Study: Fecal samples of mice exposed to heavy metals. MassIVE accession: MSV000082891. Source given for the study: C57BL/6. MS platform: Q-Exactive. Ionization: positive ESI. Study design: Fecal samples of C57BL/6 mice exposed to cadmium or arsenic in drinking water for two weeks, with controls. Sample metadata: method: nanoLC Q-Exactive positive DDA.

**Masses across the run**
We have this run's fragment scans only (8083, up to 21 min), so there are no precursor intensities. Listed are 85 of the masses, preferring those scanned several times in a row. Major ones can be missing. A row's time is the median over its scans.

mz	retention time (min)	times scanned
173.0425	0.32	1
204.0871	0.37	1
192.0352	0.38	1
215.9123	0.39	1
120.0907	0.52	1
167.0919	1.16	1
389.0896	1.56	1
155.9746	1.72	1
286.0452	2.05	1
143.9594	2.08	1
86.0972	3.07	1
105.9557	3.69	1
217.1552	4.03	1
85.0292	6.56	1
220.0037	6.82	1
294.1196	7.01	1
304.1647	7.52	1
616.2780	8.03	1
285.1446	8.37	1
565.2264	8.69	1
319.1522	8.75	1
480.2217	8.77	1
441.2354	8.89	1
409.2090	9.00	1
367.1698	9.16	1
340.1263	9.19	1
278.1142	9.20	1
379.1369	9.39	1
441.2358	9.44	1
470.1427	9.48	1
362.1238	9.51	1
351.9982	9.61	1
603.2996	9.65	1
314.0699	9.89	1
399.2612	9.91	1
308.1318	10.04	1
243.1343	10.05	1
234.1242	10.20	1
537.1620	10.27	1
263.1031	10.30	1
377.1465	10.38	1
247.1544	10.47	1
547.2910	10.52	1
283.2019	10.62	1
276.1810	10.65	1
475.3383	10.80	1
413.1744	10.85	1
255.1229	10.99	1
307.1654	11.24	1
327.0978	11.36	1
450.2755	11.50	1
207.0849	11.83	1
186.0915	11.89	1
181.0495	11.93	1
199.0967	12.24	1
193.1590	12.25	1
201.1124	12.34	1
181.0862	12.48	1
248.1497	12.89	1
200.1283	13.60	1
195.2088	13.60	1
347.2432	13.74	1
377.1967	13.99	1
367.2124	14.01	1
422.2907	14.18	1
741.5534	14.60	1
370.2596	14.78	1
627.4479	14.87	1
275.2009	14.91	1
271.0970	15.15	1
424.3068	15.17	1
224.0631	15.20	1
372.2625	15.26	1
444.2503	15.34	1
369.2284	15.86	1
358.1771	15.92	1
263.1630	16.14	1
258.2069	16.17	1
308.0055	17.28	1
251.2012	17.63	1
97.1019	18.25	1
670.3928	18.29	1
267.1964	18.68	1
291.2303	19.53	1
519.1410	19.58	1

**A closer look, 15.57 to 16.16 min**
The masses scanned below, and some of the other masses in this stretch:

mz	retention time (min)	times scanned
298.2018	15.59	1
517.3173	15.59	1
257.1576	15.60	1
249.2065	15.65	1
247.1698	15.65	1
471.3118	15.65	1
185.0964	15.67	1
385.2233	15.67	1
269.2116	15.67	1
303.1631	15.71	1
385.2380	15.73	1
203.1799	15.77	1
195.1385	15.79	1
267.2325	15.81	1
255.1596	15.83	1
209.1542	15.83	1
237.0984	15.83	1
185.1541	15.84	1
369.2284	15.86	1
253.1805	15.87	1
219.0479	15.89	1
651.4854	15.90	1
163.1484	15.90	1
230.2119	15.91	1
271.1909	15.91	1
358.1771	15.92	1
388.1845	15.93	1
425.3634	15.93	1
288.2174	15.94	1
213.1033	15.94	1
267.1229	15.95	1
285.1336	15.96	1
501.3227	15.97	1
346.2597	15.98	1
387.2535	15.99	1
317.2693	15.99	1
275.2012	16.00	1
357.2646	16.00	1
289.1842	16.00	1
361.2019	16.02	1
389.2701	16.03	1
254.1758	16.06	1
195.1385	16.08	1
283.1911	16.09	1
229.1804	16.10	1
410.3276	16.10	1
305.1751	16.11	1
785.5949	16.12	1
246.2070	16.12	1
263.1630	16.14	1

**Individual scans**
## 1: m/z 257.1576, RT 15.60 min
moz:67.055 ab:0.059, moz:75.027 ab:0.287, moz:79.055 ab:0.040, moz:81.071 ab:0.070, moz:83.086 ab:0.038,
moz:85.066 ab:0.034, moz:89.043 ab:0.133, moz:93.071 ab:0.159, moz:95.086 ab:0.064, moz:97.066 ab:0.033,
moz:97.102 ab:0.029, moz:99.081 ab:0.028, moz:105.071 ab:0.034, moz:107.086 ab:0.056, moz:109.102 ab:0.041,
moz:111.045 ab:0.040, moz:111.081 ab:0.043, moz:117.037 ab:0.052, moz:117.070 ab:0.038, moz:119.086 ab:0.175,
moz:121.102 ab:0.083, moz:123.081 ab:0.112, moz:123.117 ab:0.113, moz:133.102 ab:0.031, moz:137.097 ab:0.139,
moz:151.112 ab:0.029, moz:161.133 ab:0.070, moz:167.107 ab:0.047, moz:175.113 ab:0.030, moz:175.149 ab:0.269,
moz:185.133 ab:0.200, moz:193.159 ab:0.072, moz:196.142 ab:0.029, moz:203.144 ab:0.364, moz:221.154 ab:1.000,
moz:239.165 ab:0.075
Tentative formulas, best first: C14H25O2S+, score 0.87. Under C14H25O2S+: fragments: 221.154 C14H21O2+, 203.144 C14H19O+, 193.159 C13H21O+, 185.133 C14H17+, 175.149 C13H19+, 167.107 C10H15O2+, 161.133 C12H17+, 137.097 C9H13O+, 123.117 C9H15+, 123.081 C8H11O+, 121.102 C9H13+, 119.086 C9H11+, 117.037 C5H9OS+, 111.081 C7H11O+, 111.045 C6H7O2+, 109.102 C8H13+, 107.086 C8H11+, 95.086 C7H11+, 93.071 C7H9+, 89.043 C4H9S+, 81.071 C6H9+, 75.027 C3H7S+, 67.055 C5H7+. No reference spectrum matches.

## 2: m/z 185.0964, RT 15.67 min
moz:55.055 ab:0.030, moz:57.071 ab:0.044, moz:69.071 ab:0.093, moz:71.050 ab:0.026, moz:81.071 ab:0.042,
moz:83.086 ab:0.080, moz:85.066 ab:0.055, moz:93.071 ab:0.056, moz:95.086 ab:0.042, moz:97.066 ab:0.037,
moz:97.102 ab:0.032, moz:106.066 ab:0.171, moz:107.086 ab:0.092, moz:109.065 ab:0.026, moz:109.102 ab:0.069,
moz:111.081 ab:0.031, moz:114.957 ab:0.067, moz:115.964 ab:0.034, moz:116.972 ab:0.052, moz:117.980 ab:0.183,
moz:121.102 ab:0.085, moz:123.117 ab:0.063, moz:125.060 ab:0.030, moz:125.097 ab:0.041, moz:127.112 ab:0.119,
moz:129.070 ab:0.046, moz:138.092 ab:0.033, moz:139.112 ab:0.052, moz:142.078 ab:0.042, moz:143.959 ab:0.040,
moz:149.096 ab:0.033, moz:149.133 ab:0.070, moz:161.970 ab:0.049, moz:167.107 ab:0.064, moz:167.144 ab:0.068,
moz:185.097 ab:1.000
Composition C13H13O+; not identified further. This ion alone may not settle the call.

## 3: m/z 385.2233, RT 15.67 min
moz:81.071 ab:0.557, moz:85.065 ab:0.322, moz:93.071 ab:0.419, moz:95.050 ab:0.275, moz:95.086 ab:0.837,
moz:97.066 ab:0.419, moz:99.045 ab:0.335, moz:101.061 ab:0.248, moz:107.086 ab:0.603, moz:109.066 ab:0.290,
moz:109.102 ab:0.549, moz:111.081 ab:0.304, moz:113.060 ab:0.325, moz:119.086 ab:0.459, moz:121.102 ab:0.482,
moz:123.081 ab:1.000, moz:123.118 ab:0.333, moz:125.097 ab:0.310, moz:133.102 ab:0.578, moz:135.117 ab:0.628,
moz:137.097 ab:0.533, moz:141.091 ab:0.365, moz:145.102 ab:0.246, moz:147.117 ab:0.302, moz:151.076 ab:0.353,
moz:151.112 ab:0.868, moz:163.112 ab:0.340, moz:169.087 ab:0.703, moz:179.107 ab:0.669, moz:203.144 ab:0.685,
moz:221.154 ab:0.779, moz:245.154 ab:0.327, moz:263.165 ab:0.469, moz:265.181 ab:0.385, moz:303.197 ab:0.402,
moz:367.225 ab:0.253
Ion C20H33O7+, likely [M+H]+ of C20H32O7; structure open.
Peaks: 303.197: C19H27O3+; 265.181: C16H25O3+; 263.165: C16H23O3+; 221.154: C14H21O2+; 203.144: C14H19O+; 179.107: C11H15O2+; 169.087: C9H13O3+; 163.112: C11H15O+; 151.112: C10H15O+; 151.076: C9H11O2+; 147.117: C11H15+; 145.102: C11H13+; 141.091: C8H13O2+; 137.097: C9H13O+; 135.117: C10H15+; 133.102: C10H13+; 125.097: C8H13O+; 123.118: C9H15+; 123.081: C8H11O+; 121.102: C9H13+; 119.086: C9H11+; 113.060: C6H9O2+; 111.081: C7H11O+; 109.102: C8H13+; 109.066: C7H9O+; 107.086: C8H11+; 101.061: C5H9O2+; 99.045: C5H7O2+; 97.066: C6H9O+; 95.086: C7H11+; 95.050: C6H7O+; 93.071: C7H9+; 85.065: C5H9O+; 81.071: C6H9+

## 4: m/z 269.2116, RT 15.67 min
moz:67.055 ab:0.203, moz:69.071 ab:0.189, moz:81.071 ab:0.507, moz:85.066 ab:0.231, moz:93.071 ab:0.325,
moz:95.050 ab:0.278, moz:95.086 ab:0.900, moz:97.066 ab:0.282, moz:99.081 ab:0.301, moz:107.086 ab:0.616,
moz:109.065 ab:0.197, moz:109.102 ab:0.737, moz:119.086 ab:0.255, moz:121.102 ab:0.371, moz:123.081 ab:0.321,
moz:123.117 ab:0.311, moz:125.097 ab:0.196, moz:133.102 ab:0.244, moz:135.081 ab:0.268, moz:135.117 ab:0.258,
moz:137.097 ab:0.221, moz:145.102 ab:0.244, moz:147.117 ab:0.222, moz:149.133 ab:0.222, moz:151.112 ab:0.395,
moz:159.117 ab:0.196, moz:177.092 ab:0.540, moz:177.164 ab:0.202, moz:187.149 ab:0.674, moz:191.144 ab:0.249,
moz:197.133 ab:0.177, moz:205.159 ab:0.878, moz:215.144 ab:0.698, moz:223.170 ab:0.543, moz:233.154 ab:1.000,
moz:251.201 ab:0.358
Composition C16H29O3+; not identified further.
Peaks: 251.201: C16H27O2+; 223.170: C14H23O2+; 205.159: C14H21O+; 191.144: C13H19O+; 187.149: C14H19+; 177.164: C13H21+; 151.112: C10H15O+; 149.133: C11H17+; 147.117: C11H15+; 145.102: C11H13+; 137.097: C9H13O+; 135.117: C10H15+; 135.081: C9H11O+; 133.102: C10H13+; 125.097: C8H13O+; 123.117: C9H15+; 123.081: C8H11O+; 121.102: C9H13+; 119.086: C9H11+; 109.102: C8H13+; 109.065: C7H9O+; 107.086: C8H11+; 99.081: C6H11O+; 97.066: C6H9O+; 95.086: C7H11+; 95.050: C6H7O+; 93.071: C7H9+; 85.066: C5H9O+; 81.071: C6H9+; 69.071: C5H9+; 67.055: C5H7+

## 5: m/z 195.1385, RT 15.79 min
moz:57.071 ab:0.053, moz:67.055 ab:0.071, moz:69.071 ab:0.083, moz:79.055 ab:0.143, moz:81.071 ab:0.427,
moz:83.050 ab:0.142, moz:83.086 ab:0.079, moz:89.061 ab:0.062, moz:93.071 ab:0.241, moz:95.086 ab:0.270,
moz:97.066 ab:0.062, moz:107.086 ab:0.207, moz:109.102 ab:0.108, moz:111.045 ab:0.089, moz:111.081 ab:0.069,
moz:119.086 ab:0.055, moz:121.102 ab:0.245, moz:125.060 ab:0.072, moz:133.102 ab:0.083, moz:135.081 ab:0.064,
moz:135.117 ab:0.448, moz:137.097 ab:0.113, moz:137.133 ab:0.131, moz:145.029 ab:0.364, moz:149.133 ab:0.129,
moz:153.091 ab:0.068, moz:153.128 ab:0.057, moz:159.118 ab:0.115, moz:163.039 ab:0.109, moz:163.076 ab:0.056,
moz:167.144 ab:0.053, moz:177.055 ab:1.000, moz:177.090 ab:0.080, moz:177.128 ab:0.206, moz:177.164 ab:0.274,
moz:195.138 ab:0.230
Composition C12H19O2+; not identified further.
Peaks: 195.138: precursor; 177.128: C12H17O+; 167.144: C11H19O+; 159.118: C12H15+; 153.128: C10H17O+; 153.091: C9H13O2+; 149.133: C11H17+; 137.133: C10H17+; 137.097: C9H13O+; 135.117: C10H15+; 135.081: C9H11O+; 133.102: C10H13+; 125.060: C7H9O2+; 121.102: C9H13+; 119.086: C9H11+; 111.081: C7H11O+; 111.045: C6H7O2+; 109.102: C8H13+; 107.086: C8H11+; 97.066: C6H9O+; 95.086: C7H11+; 93.071: C7H9+; 83.086: C6H11+; 83.050: C5H7O+; 81.071: C6H9+; 79.055: C6H7+; 69.071: C5H9+; 67.055: C5H7+; 57.071: C4H9+

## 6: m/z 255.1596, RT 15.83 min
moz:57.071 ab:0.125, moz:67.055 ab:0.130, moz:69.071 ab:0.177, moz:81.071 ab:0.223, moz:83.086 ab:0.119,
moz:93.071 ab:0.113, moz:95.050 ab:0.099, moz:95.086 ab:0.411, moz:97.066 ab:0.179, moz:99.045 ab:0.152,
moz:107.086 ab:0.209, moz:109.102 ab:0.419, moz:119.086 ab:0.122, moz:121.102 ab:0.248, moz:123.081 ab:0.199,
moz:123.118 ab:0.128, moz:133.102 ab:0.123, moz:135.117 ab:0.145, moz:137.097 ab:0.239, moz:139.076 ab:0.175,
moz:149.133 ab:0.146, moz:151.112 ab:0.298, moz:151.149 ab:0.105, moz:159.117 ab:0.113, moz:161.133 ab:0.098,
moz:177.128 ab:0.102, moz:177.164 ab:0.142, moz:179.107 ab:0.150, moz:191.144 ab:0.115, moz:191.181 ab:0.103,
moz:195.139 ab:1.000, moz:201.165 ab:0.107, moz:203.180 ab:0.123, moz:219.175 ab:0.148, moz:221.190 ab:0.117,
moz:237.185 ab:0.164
Ion C14H23O4+, likely [M+H]+ of C14H22O4; structure open. A better scan would help confirm this.
Peaks: 195.139: C12H19O2+; 191.144: C13H19O+; 179.107: C11H15O2+; 177.164: C13H21+; 177.128: C12H17O+; 161.133: C12H17+; 159.117: C12H15+; 151.149: C11H19+; 151.112: C10H15O+; 149.133: C11H17+; 139.076: C8H11O2+; 137.097: C9H13O+; 135.117: C10H15+; 133.102: C10H13+; 123.118: C9H15+; 123.081: C8H11O+; 121.102: C9H13+; 119.086: C9H11+; 109.102: C8H13+; 107.086: C8H11+; 99.045: C5H7O2+; 97.066: C6H9O+; 95.086: C7H11+; 95.050: C6H7O+; 93.071: C7H9+; 83.086: C6H11+; 81.071: C6H9+; 69.071: C5H9+; 67.055: C5H7+; 57.071: C4H9+

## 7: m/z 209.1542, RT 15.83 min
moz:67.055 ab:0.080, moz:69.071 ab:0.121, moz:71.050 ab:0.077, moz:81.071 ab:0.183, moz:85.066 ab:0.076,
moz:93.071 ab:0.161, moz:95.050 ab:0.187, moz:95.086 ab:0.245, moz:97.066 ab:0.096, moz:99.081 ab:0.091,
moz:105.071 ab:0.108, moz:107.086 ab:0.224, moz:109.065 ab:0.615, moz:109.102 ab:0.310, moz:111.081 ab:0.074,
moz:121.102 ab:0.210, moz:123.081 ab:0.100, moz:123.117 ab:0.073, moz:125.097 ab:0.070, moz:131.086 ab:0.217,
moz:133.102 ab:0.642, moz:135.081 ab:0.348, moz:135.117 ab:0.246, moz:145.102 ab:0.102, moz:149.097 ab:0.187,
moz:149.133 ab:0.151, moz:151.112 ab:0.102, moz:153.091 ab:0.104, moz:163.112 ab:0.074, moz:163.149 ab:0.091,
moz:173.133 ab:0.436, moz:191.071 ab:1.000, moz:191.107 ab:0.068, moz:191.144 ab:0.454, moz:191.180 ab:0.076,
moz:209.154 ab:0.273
Composition C13H21O2+; not identified further.
Peaks: 209.154: precursor; 191.144: C13H19O+; 173.133: C13H17+; 163.149: C12H19+; 163.112: C11H15O+; 153.091: C9H13O2+; 151.112: C10H15O+; 149.133: C11H17+; 149.097: C10H13O+; 145.102: C11H13+; 135.117: C10H15+; 135.081: C9H11O+; 133.102: C10H13+; 131.086: C10H11+; 125.097: C8H13O+; 123.117: C9H15+; 123.081: C8H11O+; 121.102: C9H13+; 111.081: C7H11O+; 109.102: C8H13+; 109.065: C7H9O+; 107.086: C8H11+; 105.071: C8H9+; 99.081: C6H11O+; 97.066: C6H9O+; 95.086: C7H11+; 95.050: C6H7O+; 93.071: C7H9+; 85.066: C5H9O+; 81.071: C6H9+; 71.050: C4H7O+; 69.071: C5H9+; 67.055: C5H7+

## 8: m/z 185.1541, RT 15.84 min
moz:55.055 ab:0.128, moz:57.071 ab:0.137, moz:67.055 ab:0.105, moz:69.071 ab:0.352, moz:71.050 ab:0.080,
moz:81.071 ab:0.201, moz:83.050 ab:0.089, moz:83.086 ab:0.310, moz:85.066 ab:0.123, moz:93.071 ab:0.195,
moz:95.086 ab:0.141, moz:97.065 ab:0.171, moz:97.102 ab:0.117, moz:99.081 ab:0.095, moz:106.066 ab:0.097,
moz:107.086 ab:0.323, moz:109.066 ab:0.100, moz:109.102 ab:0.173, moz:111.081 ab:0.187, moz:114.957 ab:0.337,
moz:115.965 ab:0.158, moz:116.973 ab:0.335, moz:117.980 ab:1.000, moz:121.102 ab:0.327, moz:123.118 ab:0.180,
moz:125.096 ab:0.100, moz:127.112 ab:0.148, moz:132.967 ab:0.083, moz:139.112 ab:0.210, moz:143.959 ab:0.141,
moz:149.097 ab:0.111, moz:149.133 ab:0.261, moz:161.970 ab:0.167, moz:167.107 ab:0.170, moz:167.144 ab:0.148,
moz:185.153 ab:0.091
Ion C11H21O2+, likely [M+H]+ of C11H20O2; structure open.
Peaks: 185.153: precursor; 167.144: C11H19O+; 149.133: C11H17+; 139.112: C9H15O+; 127.112: C8H15O+; 125.096: C8H13O+; 123.118: C9H15+; 121.102: C9H13+; 111.081: C7H11O+; 109.102: C8H13+; 107.086: C8H11+; 99.081: C6H11O+; 97.102: C7H13+; 97.065: C6H9O+; 95.086: C7H11+; 93.071: C7H9+; 85.066: C5H9O+; 83.086: C6H11+; 83.050: C5H7O+; 81.071: C6H9+; 71.050: C4H7O+; 69.071: C5H9+; 67.055: C5H7+; 57.071: C4H9+; 55.055: C4H7+

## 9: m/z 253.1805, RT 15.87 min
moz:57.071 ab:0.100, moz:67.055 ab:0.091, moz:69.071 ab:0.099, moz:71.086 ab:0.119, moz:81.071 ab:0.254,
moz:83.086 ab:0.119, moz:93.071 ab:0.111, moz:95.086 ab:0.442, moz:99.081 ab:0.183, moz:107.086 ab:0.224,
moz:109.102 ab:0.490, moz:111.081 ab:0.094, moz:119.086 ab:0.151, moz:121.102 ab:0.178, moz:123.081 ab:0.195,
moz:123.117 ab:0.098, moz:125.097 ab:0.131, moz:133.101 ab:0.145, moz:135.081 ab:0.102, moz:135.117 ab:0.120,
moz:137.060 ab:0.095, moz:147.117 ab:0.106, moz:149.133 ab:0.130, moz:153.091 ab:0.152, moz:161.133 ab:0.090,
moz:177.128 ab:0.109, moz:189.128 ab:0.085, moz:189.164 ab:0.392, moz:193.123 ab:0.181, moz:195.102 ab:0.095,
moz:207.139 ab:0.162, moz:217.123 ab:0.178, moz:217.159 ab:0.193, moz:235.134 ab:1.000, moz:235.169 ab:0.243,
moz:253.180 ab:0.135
Ion C15H25O3+, likely [M+H]+ of C15H24O3; structure open.
Peaks: 253.180: precursor; 207.139: C13H19O2+; 195.102: C11H15O3+; 193.123: C12H17O2+; 189.164: C14H21+; 189.128: C13H17O+; 177.128: C12H17O+; 161.133: C12H17+; 153.091: C9H13O2+; 149.133: C11H17+; 147.117: C11H15+; 137.060: C8H9O2+; 135.117: C10H15+; 135.081: C9H11O+; 133.101: C10H13+; 125.097: C8H13O+; 123.117: C9H15+; 123.081: C8H11O+; 121.102: C9H13+; 119.086: C9H11+; 111.081: C7H11O+; 109.102: C8H13+; 107.086: C8H11+; 99.081: C6H11O+; 95.086: C7H11+; 93.071: C7H9+; 83.086: C6H11+; 81.071: C6H9+; 71.086: C5H11+; 69.071: C5H9+; 67.055: C5H7+; 57.071: C4H9+

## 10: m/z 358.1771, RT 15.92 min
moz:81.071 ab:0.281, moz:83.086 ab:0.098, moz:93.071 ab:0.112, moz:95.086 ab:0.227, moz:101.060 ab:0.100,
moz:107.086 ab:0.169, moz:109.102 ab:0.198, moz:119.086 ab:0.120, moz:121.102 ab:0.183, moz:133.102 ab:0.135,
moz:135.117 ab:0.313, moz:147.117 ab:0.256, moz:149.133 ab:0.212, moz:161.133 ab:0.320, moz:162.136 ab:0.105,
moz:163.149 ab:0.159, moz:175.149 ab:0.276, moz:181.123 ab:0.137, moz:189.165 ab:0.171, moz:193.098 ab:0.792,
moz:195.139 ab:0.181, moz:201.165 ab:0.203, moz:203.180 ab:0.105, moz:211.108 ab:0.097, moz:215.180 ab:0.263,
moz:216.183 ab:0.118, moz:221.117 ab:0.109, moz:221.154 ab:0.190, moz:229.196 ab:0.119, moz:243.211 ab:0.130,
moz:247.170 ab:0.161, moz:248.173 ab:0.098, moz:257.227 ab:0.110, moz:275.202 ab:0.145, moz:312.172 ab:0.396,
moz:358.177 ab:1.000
Best formula C19H23N3O4 as [M+H]+; not identified further.
Peaks: 358.177: precursor; 312.172: C18H22N3O2+; 247.170: C16H23O2+; 221.154: C14H21O2+; 221.117: C11H15N3O2+•; 215.180: C16H23+; 211.108: C10H15N2O3+; 201.165: C15H21+; 195.139: C12H19O2+; 193.098: C10H13N2O2+; 189.165: C14H21+; 181.123: C11H17O2+; 175.149: C13H19+; 163.149: C12H19+; 161.133: C12H17+; 149.133: C11H17+; 147.117: C11H15+; 135.117: C10H15+; 133.102: C10H13+; 121.102: C9H13+; 119.086: C9H11+; 109.102: C8H13+; 107.086: C8H11+; 101.060: C5H9O2+; 95.086: C7H11+; 93.071: C7H9+; 83.086: C6H11+; 81.071: C6H9+

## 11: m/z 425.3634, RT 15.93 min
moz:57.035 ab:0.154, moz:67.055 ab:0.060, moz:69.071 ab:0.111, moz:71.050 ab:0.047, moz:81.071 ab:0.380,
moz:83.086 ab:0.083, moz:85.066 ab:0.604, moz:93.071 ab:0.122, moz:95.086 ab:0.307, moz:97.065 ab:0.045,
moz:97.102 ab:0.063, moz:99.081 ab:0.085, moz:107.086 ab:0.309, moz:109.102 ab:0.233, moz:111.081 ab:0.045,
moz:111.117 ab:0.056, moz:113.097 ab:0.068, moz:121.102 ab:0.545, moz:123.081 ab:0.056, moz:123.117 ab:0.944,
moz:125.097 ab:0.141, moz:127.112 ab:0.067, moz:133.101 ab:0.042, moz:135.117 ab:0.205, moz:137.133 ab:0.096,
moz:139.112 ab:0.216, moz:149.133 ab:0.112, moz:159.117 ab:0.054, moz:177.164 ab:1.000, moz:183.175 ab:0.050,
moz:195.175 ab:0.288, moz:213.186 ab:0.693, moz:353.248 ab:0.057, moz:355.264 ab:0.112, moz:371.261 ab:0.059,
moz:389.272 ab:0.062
Composition C26H49O4+; not identified further.
Peaks: 213.186: C13H25O2+; 195.175: C13H23O+; 183.175: C12H23O+; 177.164: C13H21+; 159.117: C12H15+; 149.133: C11H17+; 139.112: C9H15O+; 137.133: C10H17+; 135.117: C10H15+; 133.101: C10H13+; 127.112: C8H15O+; 125.097: C8H13O+; 123.117: C9H15+; 123.081: C8H11O+; 121.102: C9H13+; 113.097: C7H13O+; 111.117: C8H15+; 111.081: C7H11O+; 109.102: C8H13+; 107.086: C8H11+; 99.081: C6H11O+; 97.102: C7H13+; 97.065: C6H9O+; 95.086: C7H11+; 93.071: C7H9+; 85.066: C5H9O+; 83.086: C6H11+; 81.071: C6H9+; 71.050: C4H7O+; 69.071: C5H9+; 67.055: C5H7+; 57.035: C3H5O+

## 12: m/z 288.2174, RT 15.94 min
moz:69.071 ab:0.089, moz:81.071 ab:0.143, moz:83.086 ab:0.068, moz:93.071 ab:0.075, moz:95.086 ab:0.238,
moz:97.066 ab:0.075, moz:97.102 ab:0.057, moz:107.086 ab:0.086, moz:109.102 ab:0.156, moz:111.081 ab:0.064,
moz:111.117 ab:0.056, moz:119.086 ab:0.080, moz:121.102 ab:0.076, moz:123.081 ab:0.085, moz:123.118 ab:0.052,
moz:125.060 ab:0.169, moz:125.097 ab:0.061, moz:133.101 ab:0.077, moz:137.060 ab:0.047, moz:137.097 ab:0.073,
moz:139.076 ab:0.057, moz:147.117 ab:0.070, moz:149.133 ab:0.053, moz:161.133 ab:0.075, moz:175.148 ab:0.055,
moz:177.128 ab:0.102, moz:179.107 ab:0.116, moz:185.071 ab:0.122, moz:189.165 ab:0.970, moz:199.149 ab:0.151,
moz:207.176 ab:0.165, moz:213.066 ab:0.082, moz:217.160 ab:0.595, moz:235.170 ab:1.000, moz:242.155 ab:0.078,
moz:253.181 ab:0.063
Composition C15H30NO4+; not identified further.
Peaks: 253.181: C15H25O3+; 235.170: C15H23O2+; 217.160: C15H21O+; 207.176: C14H23O+; 199.149: C15H19+; 189.165: C14H21+; 177.128: C12H17O+; 175.148: C13H19+; 161.133: C12H17+; 149.133: C11H17+; 147.117: C11H15+; 139.076: C8H11O2+; 137.097: C9H13O+; 137.060: C8H9O2+; 133.101: C10H13+; 125.097: C8H13O+; 125.060: C7H9O2+; 123.118: C9H15+; 123.081: C8H11O+; 121.102: C9H13+; 119.086: C9H11+; 111.117: C8H15+; 111.081: C7H11O+; 109.102: C8H13+; 107.086: C8H11+; 97.102: C7H13+; 97.066: C6H9O+; 95.086: C7H11+; 93.071: C7H9+; 83.086: C6H11+; 81.071: C6H9+; 69.071: C5H9+

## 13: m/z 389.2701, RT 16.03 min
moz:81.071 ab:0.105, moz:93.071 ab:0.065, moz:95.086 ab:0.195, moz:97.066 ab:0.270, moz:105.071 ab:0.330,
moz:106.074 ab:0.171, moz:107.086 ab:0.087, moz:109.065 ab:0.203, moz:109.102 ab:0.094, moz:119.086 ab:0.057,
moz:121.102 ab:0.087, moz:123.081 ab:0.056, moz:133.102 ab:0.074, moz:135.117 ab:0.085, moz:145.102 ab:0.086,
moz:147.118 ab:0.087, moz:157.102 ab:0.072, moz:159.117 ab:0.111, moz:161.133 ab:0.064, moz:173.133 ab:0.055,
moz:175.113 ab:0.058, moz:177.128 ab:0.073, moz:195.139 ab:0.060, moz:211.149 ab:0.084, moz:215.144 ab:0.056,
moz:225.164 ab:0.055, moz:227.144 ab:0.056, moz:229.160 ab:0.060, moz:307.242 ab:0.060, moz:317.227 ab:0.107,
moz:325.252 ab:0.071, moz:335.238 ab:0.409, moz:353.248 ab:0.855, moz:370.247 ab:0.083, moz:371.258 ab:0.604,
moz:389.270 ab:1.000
Composition C24H37O4+; not identified further. Likely class: Steroids and steroid derivatives.
Peaks: 389.270: precursor; 353.248: C24H33O2+; 335.238: C24H31O+; 317.227: C24H29+; 229.160: C16H21O+; 227.144: C16H19O+; 225.164: C17H21+; 215.144: C15H19O+; 211.149: C16H19+; 195.139: C12H19O2+; 177.128: C12H17O+; 175.113: C12H15O+; 173.133: C13H17+; 161.133: C12H17+; 159.117: C12H15+; 157.102: C12H13+; 147.118: C11H15+; 145.102: C11H13+; 135.117: C10H15+; 133.102: C10H13+; 123.081: C8H11O+; 121.102: C9H13+; 119.086: C9H11+; 109.102: C8H13+; 109.065: C7H9O+; 107.086: C8H11+; 105.071: C8H9+; 97.066: C6H9O+; 95.086: C7H11+; 93.071: C7H9+; 81.071: C6H9+

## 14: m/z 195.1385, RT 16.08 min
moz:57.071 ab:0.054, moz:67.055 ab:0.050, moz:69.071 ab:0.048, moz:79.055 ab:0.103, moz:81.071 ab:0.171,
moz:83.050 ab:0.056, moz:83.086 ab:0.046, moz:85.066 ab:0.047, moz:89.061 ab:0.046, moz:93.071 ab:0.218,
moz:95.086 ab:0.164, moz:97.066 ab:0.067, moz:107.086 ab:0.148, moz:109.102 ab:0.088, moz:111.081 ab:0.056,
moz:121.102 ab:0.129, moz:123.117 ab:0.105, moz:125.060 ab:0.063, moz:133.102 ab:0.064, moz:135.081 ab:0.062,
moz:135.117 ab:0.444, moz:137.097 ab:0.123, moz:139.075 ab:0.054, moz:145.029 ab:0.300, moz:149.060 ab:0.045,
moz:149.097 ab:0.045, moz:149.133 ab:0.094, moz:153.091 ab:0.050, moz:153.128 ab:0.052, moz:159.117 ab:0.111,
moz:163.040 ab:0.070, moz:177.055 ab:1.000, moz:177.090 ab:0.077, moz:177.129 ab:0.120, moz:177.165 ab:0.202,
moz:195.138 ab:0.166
Composition C12H19O2+; not identified further.
Peaks: 195.138: precursor; 177.129: C12H17O+; 159.117: C12H15+; 153.128: C10H17O+; 153.091: C9H13O2+; 149.133: C11H17+; 149.097: C10H13O+; 139.075: C8H11O2+; 137.097: C9H13O+; 135.117: C10H15+; 135.081: C9H11O+; 133.102: C10H13+; 125.060: C7H9O2+; 123.117: C9H15+; 121.102: C9H13+; 111.081: C7H11O+; 109.102: C8H13+; 107.086: C8H11+; 97.066: C6H9O+; 95.086: C7H11+; 93.071: C7H9+; 85.066: C5H9O+; 83.086: C6H11+; 83.050: C5H7O+; 81.071: C6H9+; 79.055: C6H7+; 69.071: C5H9+; 67.055: C5H7+; 57.071: C4H9+

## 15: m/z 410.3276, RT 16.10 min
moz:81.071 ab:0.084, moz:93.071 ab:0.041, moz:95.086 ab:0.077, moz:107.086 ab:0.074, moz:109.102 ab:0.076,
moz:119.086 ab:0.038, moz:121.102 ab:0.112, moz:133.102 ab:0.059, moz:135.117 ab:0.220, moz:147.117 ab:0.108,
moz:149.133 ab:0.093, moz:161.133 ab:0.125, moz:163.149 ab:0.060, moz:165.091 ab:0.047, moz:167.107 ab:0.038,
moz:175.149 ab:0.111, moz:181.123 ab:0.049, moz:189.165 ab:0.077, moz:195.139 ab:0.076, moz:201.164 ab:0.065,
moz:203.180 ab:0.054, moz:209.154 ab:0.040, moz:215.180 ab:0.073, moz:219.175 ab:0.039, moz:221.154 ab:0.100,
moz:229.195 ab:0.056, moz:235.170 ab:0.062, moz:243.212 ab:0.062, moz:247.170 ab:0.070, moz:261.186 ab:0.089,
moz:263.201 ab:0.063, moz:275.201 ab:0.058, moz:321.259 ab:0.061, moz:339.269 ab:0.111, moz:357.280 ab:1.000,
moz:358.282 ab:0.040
[M+NH4]+ of C24H40O4; probably ChenoDeoxyCholic acid, CC(CCC(=O)O)C1CCC2C3C(O)CC4CC(O)CCC4(C)C3CCC12C or a near isomer. Likely class: Steroids and steroid derivatives.
Peaks: 357.280: C24H37O2+; 339.269: C24H35O+; 321.259: C24H33+; 263.201: C17H27O2+; 235.170: C15H23O2+; 221.154: C14H21O2+; 215.180: C16H23+; 203.180: C15H23+; 201.164: C15H21+; 195.139: C12H19O2+; 189.165: C14H21+; 181.123: C11H17O2+; 175.149: C13H19+; 165.091: C10H13O2+; 163.149: C12H19+; 161.133: C12H17+; 149.133: C11H17+; 147.117: C11H15+; 135.117: C10H15+; 133.102: C10H13+; 121.102: C9H13+; 109.102: C8H13+; 107.086: C8H11+; 95.086: C7H11+; 93.071: C7H9+; 81.071: C6H9+

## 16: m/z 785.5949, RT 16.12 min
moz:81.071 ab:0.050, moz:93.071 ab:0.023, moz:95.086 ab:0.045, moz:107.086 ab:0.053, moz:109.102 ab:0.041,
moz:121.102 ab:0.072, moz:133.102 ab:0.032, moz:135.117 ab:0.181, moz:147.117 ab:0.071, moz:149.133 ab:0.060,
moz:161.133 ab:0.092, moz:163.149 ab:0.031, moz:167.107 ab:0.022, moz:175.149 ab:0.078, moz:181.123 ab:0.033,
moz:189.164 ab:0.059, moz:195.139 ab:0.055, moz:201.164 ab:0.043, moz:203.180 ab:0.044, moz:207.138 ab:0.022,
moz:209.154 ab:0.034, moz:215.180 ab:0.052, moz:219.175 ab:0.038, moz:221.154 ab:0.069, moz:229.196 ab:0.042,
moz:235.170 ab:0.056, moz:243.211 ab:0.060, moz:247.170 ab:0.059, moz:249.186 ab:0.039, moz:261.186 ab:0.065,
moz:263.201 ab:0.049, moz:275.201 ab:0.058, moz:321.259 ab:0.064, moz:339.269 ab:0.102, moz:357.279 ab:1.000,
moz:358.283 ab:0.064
Elutes with scan 15, and together they fit one molecule, C24H40O4, as [M+NH4]+ there and [2M+H]+ here. The ion is then C48H81O8+.
Peaks: 357.279: C24H37O2+; 339.269: C24H35O+; 321.259: C24H33+; 275.201: C18H27O2+; 263.201: C17H27O2+; 261.186: C17H25O2+; 247.170: C16H23O2+; 243.211: C18H27+; 235.170: C15H23O2+; 229.196: C17H25+; 221.154: C14H21O2+; 215.180: C16H23+; 203.180: C15H23+; 201.164: C15H21+; 195.139: C12H19O2+; 189.164: C14H21+; 175.149: C13H19+; 161.133: C12H17+; 149.133: C11H17+; 147.117: C11H15+; 135.117: C10H15+; 121.102: C9H13+; 109.102: C8H13+; 107.086: C8H11+; 95.086: C7H11+; 81.071: C6H9+

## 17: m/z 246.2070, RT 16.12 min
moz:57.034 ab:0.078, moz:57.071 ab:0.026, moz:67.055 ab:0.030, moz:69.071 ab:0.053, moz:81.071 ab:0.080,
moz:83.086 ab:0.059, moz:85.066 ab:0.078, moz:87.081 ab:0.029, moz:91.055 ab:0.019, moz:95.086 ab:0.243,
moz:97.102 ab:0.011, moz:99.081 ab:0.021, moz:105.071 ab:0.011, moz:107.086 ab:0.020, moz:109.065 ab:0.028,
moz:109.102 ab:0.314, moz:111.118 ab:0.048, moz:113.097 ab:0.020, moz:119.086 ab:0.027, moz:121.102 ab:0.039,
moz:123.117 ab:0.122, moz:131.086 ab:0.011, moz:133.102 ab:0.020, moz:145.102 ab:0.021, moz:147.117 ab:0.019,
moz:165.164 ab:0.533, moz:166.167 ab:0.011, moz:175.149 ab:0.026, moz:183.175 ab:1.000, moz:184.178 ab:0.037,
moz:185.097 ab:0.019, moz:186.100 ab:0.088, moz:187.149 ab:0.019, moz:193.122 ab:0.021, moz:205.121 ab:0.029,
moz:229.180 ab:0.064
Composition C13H28NO3+; not identified further.
Peaks: 183.175: C12H23O+; 165.164: C12H21+; 123.117: C9H15+; 111.118: C8H15+; 109.102: C8H13+; 95.086: C7H11+; 85.066: C5H9O+; 83.086: C6H11+; 81.071: C6H9+; 69.071: C5H9+; 57.034: C3H5O+

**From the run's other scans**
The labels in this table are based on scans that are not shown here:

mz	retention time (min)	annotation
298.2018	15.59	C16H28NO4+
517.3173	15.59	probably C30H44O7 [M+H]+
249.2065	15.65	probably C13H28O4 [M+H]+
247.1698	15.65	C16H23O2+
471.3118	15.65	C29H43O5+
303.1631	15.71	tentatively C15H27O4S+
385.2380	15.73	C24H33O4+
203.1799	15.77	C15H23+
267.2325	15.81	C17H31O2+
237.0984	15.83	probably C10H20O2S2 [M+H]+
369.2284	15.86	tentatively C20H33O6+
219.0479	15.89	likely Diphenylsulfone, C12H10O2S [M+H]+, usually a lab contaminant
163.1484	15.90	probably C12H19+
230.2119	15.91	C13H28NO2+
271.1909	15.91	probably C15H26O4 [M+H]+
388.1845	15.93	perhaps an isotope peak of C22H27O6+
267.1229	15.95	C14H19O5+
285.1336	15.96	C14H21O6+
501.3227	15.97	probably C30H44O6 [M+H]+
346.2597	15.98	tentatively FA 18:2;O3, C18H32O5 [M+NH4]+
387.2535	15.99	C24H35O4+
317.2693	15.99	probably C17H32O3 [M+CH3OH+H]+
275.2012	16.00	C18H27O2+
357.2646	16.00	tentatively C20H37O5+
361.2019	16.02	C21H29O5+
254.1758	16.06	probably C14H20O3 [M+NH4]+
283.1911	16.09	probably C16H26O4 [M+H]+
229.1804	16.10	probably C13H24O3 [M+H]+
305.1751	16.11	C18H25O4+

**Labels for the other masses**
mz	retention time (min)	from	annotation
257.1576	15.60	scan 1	unlabelled
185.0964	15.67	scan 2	probably C13H13O+
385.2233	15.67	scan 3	probably C20H32O7 [M+H]+
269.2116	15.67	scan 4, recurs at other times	C16H29O3+ (perhaps background, or a peak's tail)
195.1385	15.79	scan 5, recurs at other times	C12H19O2+ (perhaps background, or a peak's tail)
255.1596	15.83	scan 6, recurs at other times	probably C14H22O4 [M+H]+ (perhaps background, or a peak's tail)
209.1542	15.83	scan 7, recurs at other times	C13H21O2+ (perhaps background, or a peak's tail)
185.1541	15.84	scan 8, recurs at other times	probably C11H20O2 [M+H]+ (perhaps background, or a peak's tail)
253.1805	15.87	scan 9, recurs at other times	probably C15H24O3 [M+H]+ (perhaps background, or a peak's tail)
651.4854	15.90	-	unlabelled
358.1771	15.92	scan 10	probably C19H23N3O4 [M+H]+
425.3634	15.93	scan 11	C26H49O4+
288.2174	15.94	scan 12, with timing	probably [M+NH4]+ of the molecule that gives 271.1909 (C15H26O4)
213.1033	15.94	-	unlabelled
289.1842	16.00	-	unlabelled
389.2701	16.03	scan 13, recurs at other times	C24H37O4+ (perhaps background, or a peak's tail)
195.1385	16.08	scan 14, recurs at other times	C12H19O2+ (perhaps background, or a peak's tail)
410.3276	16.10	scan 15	likely ChenoDeoxyCholic acid or an isomer, C24H40O4 [M+NH4]+
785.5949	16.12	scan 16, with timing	probably [2M+H]+ of the molecule that gives 410.3276 (likely ChenoDeoxyCholic acid or an isomer)
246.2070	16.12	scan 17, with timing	probably [M+NH4]+ of the molecule that gives 229.1804 (C13H24O3)
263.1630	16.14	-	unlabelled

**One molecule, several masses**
- At 15.91 min, 2 masses probably come from one molecule, C15H26O4: 271.1909 [M+H]+ and 288.2174 [M+NH4]+.
- At 16.10 min, 2 masses probably come from one molecule, C13H24O3: 229.1804 [M+H]+ and 246.2070 [M+NH4]+.
- At 16.10 min, 2 masses probably come from one molecule, likely ChenoDeoxyCholic acid or an isomer (C24H40O4): 410.3276 [M+NH4]+ and 785.5949 [2M+H]+.